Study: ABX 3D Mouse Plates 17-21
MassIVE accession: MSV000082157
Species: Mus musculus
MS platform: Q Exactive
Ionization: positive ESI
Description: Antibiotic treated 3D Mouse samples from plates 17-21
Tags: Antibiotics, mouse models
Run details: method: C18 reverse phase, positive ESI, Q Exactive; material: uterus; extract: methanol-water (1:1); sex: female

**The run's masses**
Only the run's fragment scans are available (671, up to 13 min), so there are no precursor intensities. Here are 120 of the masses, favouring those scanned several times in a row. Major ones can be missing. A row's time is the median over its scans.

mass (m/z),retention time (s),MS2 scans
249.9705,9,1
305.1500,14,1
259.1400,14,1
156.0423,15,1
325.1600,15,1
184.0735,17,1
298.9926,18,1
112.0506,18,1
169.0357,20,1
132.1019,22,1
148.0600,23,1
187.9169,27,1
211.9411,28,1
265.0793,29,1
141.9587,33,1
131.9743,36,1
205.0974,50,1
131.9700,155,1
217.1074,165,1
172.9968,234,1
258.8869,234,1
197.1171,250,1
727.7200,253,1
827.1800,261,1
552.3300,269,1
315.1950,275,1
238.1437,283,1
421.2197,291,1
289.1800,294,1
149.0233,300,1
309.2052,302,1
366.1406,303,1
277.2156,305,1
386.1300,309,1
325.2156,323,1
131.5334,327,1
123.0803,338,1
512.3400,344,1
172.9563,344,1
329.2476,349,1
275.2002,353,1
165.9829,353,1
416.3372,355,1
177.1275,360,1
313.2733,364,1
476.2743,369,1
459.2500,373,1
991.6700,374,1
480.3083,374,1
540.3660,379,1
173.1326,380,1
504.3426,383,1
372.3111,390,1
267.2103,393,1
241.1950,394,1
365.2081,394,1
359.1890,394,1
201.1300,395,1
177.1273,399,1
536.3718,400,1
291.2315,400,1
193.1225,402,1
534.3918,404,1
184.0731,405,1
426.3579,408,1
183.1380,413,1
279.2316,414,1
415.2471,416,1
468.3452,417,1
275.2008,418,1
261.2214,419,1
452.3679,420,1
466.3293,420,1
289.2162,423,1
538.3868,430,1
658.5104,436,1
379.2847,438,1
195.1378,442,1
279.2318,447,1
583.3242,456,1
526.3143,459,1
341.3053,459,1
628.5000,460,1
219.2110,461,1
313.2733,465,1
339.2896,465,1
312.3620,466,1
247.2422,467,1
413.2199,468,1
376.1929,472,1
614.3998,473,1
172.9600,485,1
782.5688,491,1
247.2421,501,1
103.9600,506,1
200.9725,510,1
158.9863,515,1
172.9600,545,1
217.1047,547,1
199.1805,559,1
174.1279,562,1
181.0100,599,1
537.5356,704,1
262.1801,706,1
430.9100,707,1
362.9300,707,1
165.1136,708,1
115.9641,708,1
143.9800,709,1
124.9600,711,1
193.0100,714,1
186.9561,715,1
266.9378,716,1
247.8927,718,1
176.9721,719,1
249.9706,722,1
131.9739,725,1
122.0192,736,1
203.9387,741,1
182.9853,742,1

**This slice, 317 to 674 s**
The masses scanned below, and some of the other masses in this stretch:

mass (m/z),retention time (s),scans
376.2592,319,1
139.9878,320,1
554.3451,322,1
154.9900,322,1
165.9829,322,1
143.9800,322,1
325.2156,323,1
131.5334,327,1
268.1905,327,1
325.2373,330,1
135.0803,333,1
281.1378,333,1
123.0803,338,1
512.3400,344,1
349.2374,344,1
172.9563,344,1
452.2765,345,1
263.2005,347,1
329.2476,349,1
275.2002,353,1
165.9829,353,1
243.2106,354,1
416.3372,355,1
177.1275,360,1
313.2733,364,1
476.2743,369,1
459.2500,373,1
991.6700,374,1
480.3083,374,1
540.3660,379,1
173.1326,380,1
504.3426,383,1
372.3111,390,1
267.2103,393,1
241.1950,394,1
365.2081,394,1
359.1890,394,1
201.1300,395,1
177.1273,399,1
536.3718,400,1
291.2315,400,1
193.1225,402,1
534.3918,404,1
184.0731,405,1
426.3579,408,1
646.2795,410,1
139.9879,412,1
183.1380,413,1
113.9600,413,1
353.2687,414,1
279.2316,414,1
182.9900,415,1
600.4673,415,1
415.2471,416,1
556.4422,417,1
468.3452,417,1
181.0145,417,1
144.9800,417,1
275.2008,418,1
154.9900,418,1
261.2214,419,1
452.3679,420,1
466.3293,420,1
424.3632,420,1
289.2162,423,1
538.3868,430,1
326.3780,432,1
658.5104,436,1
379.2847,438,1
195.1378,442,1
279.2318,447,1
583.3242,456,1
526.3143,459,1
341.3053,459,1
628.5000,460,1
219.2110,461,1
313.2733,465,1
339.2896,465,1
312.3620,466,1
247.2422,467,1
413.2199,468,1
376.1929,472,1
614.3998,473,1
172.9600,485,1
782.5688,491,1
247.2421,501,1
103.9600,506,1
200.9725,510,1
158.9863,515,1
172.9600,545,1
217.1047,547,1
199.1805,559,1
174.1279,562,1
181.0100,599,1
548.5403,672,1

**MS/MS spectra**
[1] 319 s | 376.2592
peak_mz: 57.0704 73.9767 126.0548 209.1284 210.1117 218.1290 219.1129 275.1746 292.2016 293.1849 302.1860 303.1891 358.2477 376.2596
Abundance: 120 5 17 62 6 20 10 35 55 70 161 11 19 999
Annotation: [M+H]+ of C21H33N3O3, probably CC(C)(C)C(=O)Nc1cc(NC(=O)C(C)(C)C)cc(NC(=O)C(C)(C)C)c1. Estimated probability 0.74.
Peaks: 376.2596 precursor; 302.1860 C17H24N3O2+ (loss of C4H10O); 292.2016 C16H26N3O2+ from *Nc1cc(NC(=O)C(C)(C)C)cc(NC(=O)C(C)(C)C)c1; 275.1746 C16H23N2O2+ from *c1cc(NC(=O)C(C)(C)C)cc(NC(=O)C(C)(C)C)c1; 219.1129 C12H15N2O2+; 218.1290 C12H16N3O+; 209.1284 C11H17N2O2+; 126.0548 C6H8NO2+; 57.0704 C4H9+ from *C(C)(C)C
Chance of each structure for C21H33N3O3 [M+H]+: CC(C)(C)C(=O)Nc1cc(NC(=O)C(C)(C)C)cc(NC(=O)C(C)(C)C)c1, p=0.74; other, p=0.26

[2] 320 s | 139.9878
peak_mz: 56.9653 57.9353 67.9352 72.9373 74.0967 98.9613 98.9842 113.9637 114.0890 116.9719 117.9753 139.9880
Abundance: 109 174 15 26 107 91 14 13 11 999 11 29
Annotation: Reads as inorganic or metal-containing ion. Estimated probability 0.80.

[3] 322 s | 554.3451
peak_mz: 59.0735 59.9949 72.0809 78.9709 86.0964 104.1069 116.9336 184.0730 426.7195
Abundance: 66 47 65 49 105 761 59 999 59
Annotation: A weak lead: PC 18:0;O, C26H52NO9P, [M+H]+. Estimated probability 0.90.
Peaks: 184.0730 C5H15NO4P+; 104.1069 C5H14NO+; 86.0964 C5H12N+; 72.0809 C4H10N+

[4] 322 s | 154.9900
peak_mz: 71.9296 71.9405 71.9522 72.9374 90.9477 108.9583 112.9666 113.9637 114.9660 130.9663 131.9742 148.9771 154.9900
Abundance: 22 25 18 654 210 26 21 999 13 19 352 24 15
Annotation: Reads as inorganic or metal-containing ion. Estimated probability 0.80.

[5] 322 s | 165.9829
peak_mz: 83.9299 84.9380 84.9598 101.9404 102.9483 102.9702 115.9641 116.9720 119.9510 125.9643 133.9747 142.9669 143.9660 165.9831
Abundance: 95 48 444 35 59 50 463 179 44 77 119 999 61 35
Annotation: Reads as inorganic or metal-containing ion. Estimated probability 0.80.

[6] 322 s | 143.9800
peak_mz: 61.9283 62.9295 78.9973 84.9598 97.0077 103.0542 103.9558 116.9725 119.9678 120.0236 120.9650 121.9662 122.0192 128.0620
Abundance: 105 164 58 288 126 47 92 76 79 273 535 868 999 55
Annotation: Reads as inorganic or metal-containing ion. Estimated probability 0.80.

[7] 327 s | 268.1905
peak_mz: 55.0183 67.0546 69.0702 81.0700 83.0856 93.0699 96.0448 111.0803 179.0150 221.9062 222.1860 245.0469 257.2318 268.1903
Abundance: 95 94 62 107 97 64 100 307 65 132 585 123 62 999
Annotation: Ion C15H26NO3+, likely [M+H]+ of C15H25NO3; structure open. Estimated probability 0.81.
Peaks: 268.1903 precursor; 222.1860 C14H24NO+ (loss of CH2O2); 111.0803 C7H11O+; 96.0448 C5H6NO+; 93.0699 C7H9+; 83.0856 C6H11+; 81.0700 C6H9+; 69.0702 C5H9+; 67.0546 C5H7+; 55.0183 C3H3O+

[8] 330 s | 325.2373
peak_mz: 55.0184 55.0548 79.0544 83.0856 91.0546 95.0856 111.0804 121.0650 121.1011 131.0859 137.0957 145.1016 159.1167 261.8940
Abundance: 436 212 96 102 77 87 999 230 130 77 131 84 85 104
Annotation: Ion C19H33O4+, likely [M+H]+ of C19H32O4; structure open. Estimated probability 0.74.
Peaks: 159.1167 C12H15+; 145.1016 C11H13+; 137.0957 C9H13O+; 131.0859 C10H11+; 121.1011 C9H13+; 121.0650 C8H9O+; 111.0804 C7H11O+; 95.0856 C7H11+; 91.0546 C7H7+; 83.0856 C6H11+; 79.0544 C6H7+; 55.0548 C4H7+; 55.0184 C3H3O+

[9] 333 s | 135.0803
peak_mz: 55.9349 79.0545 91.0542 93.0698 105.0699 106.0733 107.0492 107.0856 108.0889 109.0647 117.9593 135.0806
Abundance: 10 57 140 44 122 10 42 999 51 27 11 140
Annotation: The ion is C9H11O+. Estimated probability 1.00.
Peaks: 135.0806 precursor; 107.0856 C8H11+ (loss of CO); 107.0492 C7H7O+ (loss of C2H4); 105.0699 C8H9+ (loss of CH2O); 93.0698 C7H9+ (loss of C2H2O); 91.0542 C7H7+ (loss of C2H4O); 79.0545 C6H7+ (loss of C3H4O)

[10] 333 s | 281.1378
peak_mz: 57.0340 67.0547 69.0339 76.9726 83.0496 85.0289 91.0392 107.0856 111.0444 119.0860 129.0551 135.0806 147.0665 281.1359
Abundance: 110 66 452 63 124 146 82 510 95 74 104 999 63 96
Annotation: The ion is C15H21O5+. Estimated probability 1.00.
Peaks: 281.1359 precursor; 135.0806 C9H11O+; 129.0551 C6H9O3+; 119.0860 C9H11+; 111.0444 C6H7O2+; 107.0856 C8H11+; 91.0392 C3H7O3+; 85.0289 C4H5O2+; 83.0496 C5H7O+; 69.0339 C4H5O+; 67.0547 C5H7+; 57.0340 C3H5O+
Chance of each structure for C15H22O6 [M+H-H2O]+: Cc1ccc(C2OC(CO)C(O)C(C(O)CO)O2)cc1C, p=0.27; Cc1ccc(C2OCC(O)C(C(O)C(O)CO)O2)cc1C, p=0.09; Cc1ccc(C2OCC(O)C(C(O)C(O)CO)O2)c(C)c1, p=0.07; other, p=0.57

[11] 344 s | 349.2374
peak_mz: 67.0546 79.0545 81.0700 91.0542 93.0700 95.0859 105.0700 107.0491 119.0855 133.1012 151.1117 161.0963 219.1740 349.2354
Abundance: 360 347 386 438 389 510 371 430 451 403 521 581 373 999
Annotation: The ion is C21H33O4+. Estimated probability 1.00.
Peaks: 349.2354 precursor; 219.1740 C15H23O+; 161.0963 C11H13O+; 151.1117 C10H15O+; 133.1012 C10H13+; 119.0855 C9H11+; 107.0491 C7H7O+; 105.0700 C8H9+; 95.0859 C7H11+; 93.0700 C7H9+; 91.0542 C7H7+; 81.0700 C6H9+; 79.0545 C6H7+; 67.0546 C5H7+

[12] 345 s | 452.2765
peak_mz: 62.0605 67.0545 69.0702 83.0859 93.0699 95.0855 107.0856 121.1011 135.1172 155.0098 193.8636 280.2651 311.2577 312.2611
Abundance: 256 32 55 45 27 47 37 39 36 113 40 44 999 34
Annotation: Level 3: LPE 16:1 | C21H42NO7P | [M+H]+.
Peaks: 311.2577 C19H35O3+; 155.0098 C3H8O5P+; 95.0855 C7H11+; 83.0859 C6H11+; 69.0702 C5H9+; 62.0605 C2H8NO+

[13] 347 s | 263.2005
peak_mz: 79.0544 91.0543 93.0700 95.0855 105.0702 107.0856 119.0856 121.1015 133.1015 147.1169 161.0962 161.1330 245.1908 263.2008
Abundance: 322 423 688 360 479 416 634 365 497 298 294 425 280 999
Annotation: The ion is C17H27O2+. Estimated probability 1.00.
Peaks: 263.2008 precursor; 245.1908 C17H25O+ (loss of H2O); 161.1330 C12H17+; 161.0962 C11H13O+; 147.1169 C11H15+; 133.1015 C10H13+; 121.1015 C9H13+; 119.0856 C9H11+; 107.0856 C8H11+; 105.0702 C8H9+; 95.0855 C7H11+; 93.0700 C7H9+; 91.0543 C7H7+; 79.0544 C6H7+

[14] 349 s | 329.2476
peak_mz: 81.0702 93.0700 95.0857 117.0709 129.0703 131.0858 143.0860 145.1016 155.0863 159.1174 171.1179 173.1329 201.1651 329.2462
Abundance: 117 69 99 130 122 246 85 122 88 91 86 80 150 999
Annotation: The ion is C22H33O2+. Estimated probability 1.00.
Peaks: 329.2462 precursor; 173.1329 C13H17+; 171.1179 C13H15+; 159.1174 C12H15+; 155.0863 C12H11+; 145.1016 C11H13+; 143.0860 C11H11+; 131.0858 C10H11+; 129.0703 C10H9+; 95.0857 C7H11+; 93.0700 C7H9+; 81.0702 C6H9+

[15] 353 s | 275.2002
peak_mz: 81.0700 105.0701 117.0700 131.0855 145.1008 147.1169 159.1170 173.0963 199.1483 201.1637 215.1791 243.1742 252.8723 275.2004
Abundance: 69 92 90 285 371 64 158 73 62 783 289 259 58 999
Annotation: The ion is C18H27O2+. Estimated probability 0.99.
Peaks: 275.2004 precursor; 243.1742 C17H23O+ (loss of CH4O); 215.1791 C16H23+ (loss of C2H4O2); 201.1637 C15H21+ (loss of C3H6O2); 199.1483 C15H19+ (loss of C3H8O2); 173.0963 C12H13O+; 159.1170 C12H15+; 147.1169 C11H15+; 145.1008 C11H13+; 131.0855 C10H11+; 117.0700 C9H9+; 105.0701 C8H9+; 81.0700 C6H9+

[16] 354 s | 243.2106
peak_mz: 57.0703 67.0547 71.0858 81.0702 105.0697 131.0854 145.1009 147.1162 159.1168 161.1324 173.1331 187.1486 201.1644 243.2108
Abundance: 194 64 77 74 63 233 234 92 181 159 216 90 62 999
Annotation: The ion is C18H27+. Estimated probability 1.00.
Peaks: 243.2108 precursor; 201.1644 C15H21+ (loss of C3H6); 187.1486 C14H19+ (loss of C4H8); 173.1331 C13H17+ (loss of C5H10); 161.1324 C12H17+ (loss of C6H10); 159.1168 C12H15+ (loss of C6H12); 147.1162 C11H15+ (loss of C7H12); 145.1009 C11H13+ (loss of C7H14); 131.0854 C10H11+; 105.0697 C8H9+; 81.0702 C6H9+; 71.0858 C5H11+; 67.0547 C5H7+; 57.0703 C4H9+
Chance of each structure for C18H28O [M+H-H2O]+: CCC=CCC=CCC=CC=CC(O)CC=CCC (in silico), p=0.04; CCC=CCC=CC=CC(O)CC=CCC=CCC (in silico), p=0.03; CCC=CCC=CCC=CCC=CC=CC(O)CC (in silico), p=0.03; other, p=0.90

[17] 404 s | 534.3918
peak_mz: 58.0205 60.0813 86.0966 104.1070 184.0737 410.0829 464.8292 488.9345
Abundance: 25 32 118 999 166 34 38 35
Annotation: The ion is C28H57NO6P+. Estimated probability 0.99.
Peaks: 184.0737 C5H15NO4P+; 104.1070 C5H14NO+; 86.0966 C5H12N+

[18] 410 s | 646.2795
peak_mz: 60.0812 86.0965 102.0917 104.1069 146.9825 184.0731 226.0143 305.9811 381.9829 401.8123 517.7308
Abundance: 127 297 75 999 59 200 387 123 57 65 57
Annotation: Low-mass fragments fit 104.1069 C5H14NO+, 102.0917 C5H12NO+, 86.0965 C5H12N+, 60.0812 C3H10N+.

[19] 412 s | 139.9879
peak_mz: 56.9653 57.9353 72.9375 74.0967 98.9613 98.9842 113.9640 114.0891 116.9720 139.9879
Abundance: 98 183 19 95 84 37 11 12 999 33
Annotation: Reads as inorganic or metal-containing ion. Estimated probability 0.80.

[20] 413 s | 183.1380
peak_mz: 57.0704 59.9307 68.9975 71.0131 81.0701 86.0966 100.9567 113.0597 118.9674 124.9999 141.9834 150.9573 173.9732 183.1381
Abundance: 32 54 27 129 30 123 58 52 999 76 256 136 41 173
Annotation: Low-mass fragments fit 113.0597 C6H9O2+, 71.0131 C3H3O2+.

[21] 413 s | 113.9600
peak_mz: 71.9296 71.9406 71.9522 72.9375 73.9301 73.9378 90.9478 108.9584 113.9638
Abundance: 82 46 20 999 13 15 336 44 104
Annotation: Reads as inorganic or metal-containing ion. Estimated probability 0.80.

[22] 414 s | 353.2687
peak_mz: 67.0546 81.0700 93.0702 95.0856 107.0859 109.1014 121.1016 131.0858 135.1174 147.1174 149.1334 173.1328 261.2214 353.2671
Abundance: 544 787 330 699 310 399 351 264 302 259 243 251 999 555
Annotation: A weak lead: MG 18:3, C21H36O4, [M+H]+. Estimated probability 0.57.
Peaks: 353.2671 precursor; 261.2214 C18H29O+ (loss of C3H8O3); 173.1328 C13H17+; 149.1334 C11H17+; 147.1174 C11H15+; 135.1174 C10H15+; 131.0858 C10H11+; 121.1016 C9H13+; 109.1014 C8H13+; 107.0859 C8H11+; 95.0856 C7H11+; 93.0702 C7H9+; 81.0700 C6H9+; 67.0546 C5H7+

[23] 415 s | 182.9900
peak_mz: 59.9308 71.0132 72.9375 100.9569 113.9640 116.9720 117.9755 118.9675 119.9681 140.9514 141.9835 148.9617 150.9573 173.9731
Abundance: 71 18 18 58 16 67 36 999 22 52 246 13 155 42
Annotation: Reads as inorganic or metal-containing ion. Estimated probability 0.80.

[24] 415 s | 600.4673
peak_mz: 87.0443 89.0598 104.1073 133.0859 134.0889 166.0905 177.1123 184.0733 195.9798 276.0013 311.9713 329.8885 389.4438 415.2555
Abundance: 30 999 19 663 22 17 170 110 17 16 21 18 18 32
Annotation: [M+NH4]+ of C30H62O10; probably Polidocanol, CCCCCCCCCCCCOCCOCCOCCOCCOCCOCCOCCOCCOCCO or a near isomer. Estimated probability 0.87.
Peaks: 177.1123 C8H17O4+; 133.0859 C6H13O3+; 89.0598 C4H9O2+

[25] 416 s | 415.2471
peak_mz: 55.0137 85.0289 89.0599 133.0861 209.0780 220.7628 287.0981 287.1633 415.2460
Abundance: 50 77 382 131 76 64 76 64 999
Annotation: Low-mass fragments fit 133.0861 C6H13O3+, 89.0599 C4H9O2+, 85.0289 C4H5O2+. Tentative formulas, best first: C25H35O5+, score 0.40.

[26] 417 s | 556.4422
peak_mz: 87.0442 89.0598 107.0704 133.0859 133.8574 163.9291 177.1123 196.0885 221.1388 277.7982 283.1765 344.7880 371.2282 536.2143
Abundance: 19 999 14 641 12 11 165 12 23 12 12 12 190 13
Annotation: [M+NH4]+ of C28H58O9; probably Octaethylene glycol monododecyl ether, CCCCCCCCCCCCOCCOCCOCCOCCOCCOCCOCCOCCO or a near isomer. Estimated probability 0.75.
Peaks: 371.2282 C16H35O9+; 177.1123 C8H17O4+; 133.0859 C6H13O3+; 89.0598 C4H9O2+

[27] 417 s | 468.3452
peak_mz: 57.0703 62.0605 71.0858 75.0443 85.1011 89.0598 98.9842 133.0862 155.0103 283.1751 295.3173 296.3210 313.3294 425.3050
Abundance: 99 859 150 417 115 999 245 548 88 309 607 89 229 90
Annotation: A weak lead: LPE O-18:0, C23H50NO6P, [M+H]+. Estimated probability 0.57.
Peaks: 155.0103 C3H8O5P+; 98.9842 H4O4P+; 85.1011 C6H13+; 75.0443 C3H7O2+; 71.0858 C5H11+; 62.0605 C2H8NO+; 57.0703 C4H9+

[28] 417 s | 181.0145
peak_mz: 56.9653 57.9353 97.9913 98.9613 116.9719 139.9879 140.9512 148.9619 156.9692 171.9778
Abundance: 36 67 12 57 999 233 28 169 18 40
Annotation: Reads as inorganic or metal-containing ion. Estimated probability 0.80.

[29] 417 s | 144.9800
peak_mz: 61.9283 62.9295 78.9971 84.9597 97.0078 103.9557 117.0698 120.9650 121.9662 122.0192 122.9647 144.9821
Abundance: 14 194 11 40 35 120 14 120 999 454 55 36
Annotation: Reads as inorganic or metal-containing ion. Estimated probability 0.80.

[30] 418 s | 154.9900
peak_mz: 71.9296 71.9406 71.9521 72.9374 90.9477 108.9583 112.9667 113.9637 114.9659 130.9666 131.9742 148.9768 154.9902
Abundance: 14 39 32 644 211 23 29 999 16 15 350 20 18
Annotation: Reads as inorganic or metal-containing ion. Estimated probability 0.80.

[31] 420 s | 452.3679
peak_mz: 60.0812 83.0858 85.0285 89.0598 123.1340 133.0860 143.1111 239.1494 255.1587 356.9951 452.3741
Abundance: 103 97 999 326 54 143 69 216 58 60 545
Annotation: Low-mass fragments fit 133.0860 C6H13O3+, 89.0598 C4H9O2+, 85.0285 C4H5O2+, 83.0858 C6H11+, 60.0812 C3H10N+.

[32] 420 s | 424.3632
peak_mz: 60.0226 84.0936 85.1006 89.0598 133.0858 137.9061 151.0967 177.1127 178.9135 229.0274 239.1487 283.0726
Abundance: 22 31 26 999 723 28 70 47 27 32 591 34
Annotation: [M+NH4]+ of C22H46O6; probably Laureth-5, CCCCCCCCCCCCOCCOCCOCCOCCOCCO or a near isomer. Estimated probability 0.77. Class: Organooxygen compounds.
Peaks: 239.1487 C10H23O6+; 151.0967 C6H15O4+
Chance of each structure for C22H46O6 [M+NH4]+: Laureth-5, CCCCCCCCCCCCOCCOCCOCCOCCOCCO, p=0.48; CCCCCCCCCCC(C)OCCOCCOCCOCCOCCO, p=0.17; CCCCCCCCCC(CC)OCCOCCOCCOCCOCCO, p=0.09; CCCCCCCC(CCCC)OCCOCCOCCOCCOCCO, p=0.04; other, p=0.22

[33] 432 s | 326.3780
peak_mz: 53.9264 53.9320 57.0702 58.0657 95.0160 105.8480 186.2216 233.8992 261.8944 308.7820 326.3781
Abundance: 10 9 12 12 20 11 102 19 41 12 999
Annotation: Didecyl-dimethylammonium, CCCCCCCCCC[N+](C)(C)CCCCCCCCCC or a close isomer (C22H48N, [M]+). Estimated probability 0.92.
Peaks: 326.3781 precursor; 186.2216 C12H28N+; 58.0657 C3H8N+; 57.0702 C4H9+

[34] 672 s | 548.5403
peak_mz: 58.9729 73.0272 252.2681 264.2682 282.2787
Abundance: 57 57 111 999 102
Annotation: Cer 18:1;O2/18:0, C36H71NO3, [M+H-H2O]+; ceramide by its class-specific fragments. Double-bond positions are not determined.
Peaks: 282.2787 C18H36NO+; 264.2682 C18H34N+; 252.2681 C17H34N+

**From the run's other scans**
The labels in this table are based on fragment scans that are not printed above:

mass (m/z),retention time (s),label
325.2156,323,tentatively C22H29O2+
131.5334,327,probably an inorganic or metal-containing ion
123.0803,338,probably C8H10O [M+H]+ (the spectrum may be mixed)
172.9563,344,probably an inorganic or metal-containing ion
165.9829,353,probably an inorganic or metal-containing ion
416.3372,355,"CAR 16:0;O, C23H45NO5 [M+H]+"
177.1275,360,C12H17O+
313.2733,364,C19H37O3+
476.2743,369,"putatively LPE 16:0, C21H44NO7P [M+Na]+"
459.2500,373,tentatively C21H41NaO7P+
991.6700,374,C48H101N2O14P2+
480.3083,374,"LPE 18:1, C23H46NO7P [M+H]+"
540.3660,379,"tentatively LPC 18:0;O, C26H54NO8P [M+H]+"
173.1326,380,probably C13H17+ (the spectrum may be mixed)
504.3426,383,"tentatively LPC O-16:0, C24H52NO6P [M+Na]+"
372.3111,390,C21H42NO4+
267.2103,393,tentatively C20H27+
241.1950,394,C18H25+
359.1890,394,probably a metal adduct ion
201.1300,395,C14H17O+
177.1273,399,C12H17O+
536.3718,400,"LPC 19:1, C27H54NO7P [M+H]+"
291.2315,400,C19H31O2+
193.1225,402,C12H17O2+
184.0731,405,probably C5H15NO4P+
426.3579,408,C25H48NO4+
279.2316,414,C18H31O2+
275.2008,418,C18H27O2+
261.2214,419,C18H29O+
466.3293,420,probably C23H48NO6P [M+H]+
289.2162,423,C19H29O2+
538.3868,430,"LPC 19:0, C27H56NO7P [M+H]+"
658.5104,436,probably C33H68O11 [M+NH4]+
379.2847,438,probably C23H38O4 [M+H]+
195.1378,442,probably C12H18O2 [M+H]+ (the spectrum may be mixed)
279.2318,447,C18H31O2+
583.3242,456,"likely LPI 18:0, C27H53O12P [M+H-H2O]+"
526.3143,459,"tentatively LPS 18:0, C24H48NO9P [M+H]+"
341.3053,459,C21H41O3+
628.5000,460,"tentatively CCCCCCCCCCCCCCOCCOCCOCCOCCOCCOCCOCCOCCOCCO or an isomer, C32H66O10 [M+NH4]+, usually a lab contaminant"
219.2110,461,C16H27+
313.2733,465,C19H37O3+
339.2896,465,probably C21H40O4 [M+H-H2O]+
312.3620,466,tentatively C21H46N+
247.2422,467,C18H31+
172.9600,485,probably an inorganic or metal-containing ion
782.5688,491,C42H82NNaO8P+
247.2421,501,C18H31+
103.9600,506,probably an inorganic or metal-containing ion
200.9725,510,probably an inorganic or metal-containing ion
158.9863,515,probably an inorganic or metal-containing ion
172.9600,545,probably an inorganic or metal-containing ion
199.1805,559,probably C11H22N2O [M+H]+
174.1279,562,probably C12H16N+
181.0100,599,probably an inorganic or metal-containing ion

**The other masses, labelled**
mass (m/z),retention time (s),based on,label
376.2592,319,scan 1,"likely CC(C)(C)C(=O)Nc1cc(NC(=O)C(C)(C)C)cc(NC(=O)C(C)(C)C)c1, C21H33N3O3 [M+H]+, usually a lab contaminant"
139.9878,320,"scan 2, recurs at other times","probably an inorganic or metal-containing ion (perhaps background, or a peak's tail)"
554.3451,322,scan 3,"tentatively PC 18:0;O, C26H52NO9P [M+H]+"
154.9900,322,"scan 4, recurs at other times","probably an inorganic or metal-containing ion (perhaps background, or a peak's tail)"
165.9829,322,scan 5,probably an inorganic or metal-containing ion
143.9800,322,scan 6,probably an inorganic or metal-containing ion
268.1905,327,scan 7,probably C15H25NO3 [M+H]+
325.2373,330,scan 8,probably C19H32O4 [M+H]+
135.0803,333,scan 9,C9H11O+
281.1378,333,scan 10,C15H21O5+
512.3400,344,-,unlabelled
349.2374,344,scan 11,C21H33O4+
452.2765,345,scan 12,"LPE 16:1, C21H42NO7P [M+H]+"
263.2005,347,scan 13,C17H27O2+
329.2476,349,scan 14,C22H33O2+
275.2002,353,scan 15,C18H27O2+
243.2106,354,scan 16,C18H27+
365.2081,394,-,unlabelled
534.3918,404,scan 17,C28H57NO6P+
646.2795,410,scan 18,unlabelled
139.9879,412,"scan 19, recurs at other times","probably an inorganic or metal-containing ion (perhaps background, or a peak's tail)"
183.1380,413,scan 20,unlabelled
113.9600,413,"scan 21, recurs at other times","probably an inorganic or metal-containing ion (perhaps background, or a peak's tail)"
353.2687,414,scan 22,"tentatively MG 18:3, C21H36O4 [M+H]+"
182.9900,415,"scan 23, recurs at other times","probably an inorganic or metal-containing ion (perhaps background, or a peak's tail)"
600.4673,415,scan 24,"likely Polidocanol or an isomer, C30H62O10 [M+NH4]+, usually a lab contaminant"
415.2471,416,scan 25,unlabelled
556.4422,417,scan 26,"likely Octaethylene glycol monododecyl ether or an isomer, C28H58O9 [M+NH4]+, usually a lab contaminant"
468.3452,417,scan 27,"tentatively LPE O-18:0, C23H50NO6P [M+H]+"
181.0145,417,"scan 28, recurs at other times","probably an inorganic or metal-containing ion (perhaps background, or a peak's tail)"
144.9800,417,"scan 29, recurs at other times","probably an inorganic or metal-containing ion (perhaps background, or a peak's tail)"
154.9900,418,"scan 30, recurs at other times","probably an inorganic or metal-containing ion (perhaps background, or a peak's tail)"
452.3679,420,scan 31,unlabelled
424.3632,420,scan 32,"likely Laureth-5 or an isomer, C22H46O6 [M+NH4]+, usually a lab contaminant"
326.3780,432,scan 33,"Didecyl-dimethylammonium or an isomer, C22H48N [M]+, usually a lab contaminant"
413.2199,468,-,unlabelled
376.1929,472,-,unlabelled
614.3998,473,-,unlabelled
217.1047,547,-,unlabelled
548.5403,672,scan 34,"Cer 18:1;O2/18:0, C36H71NO3 [M+H-H2O]+"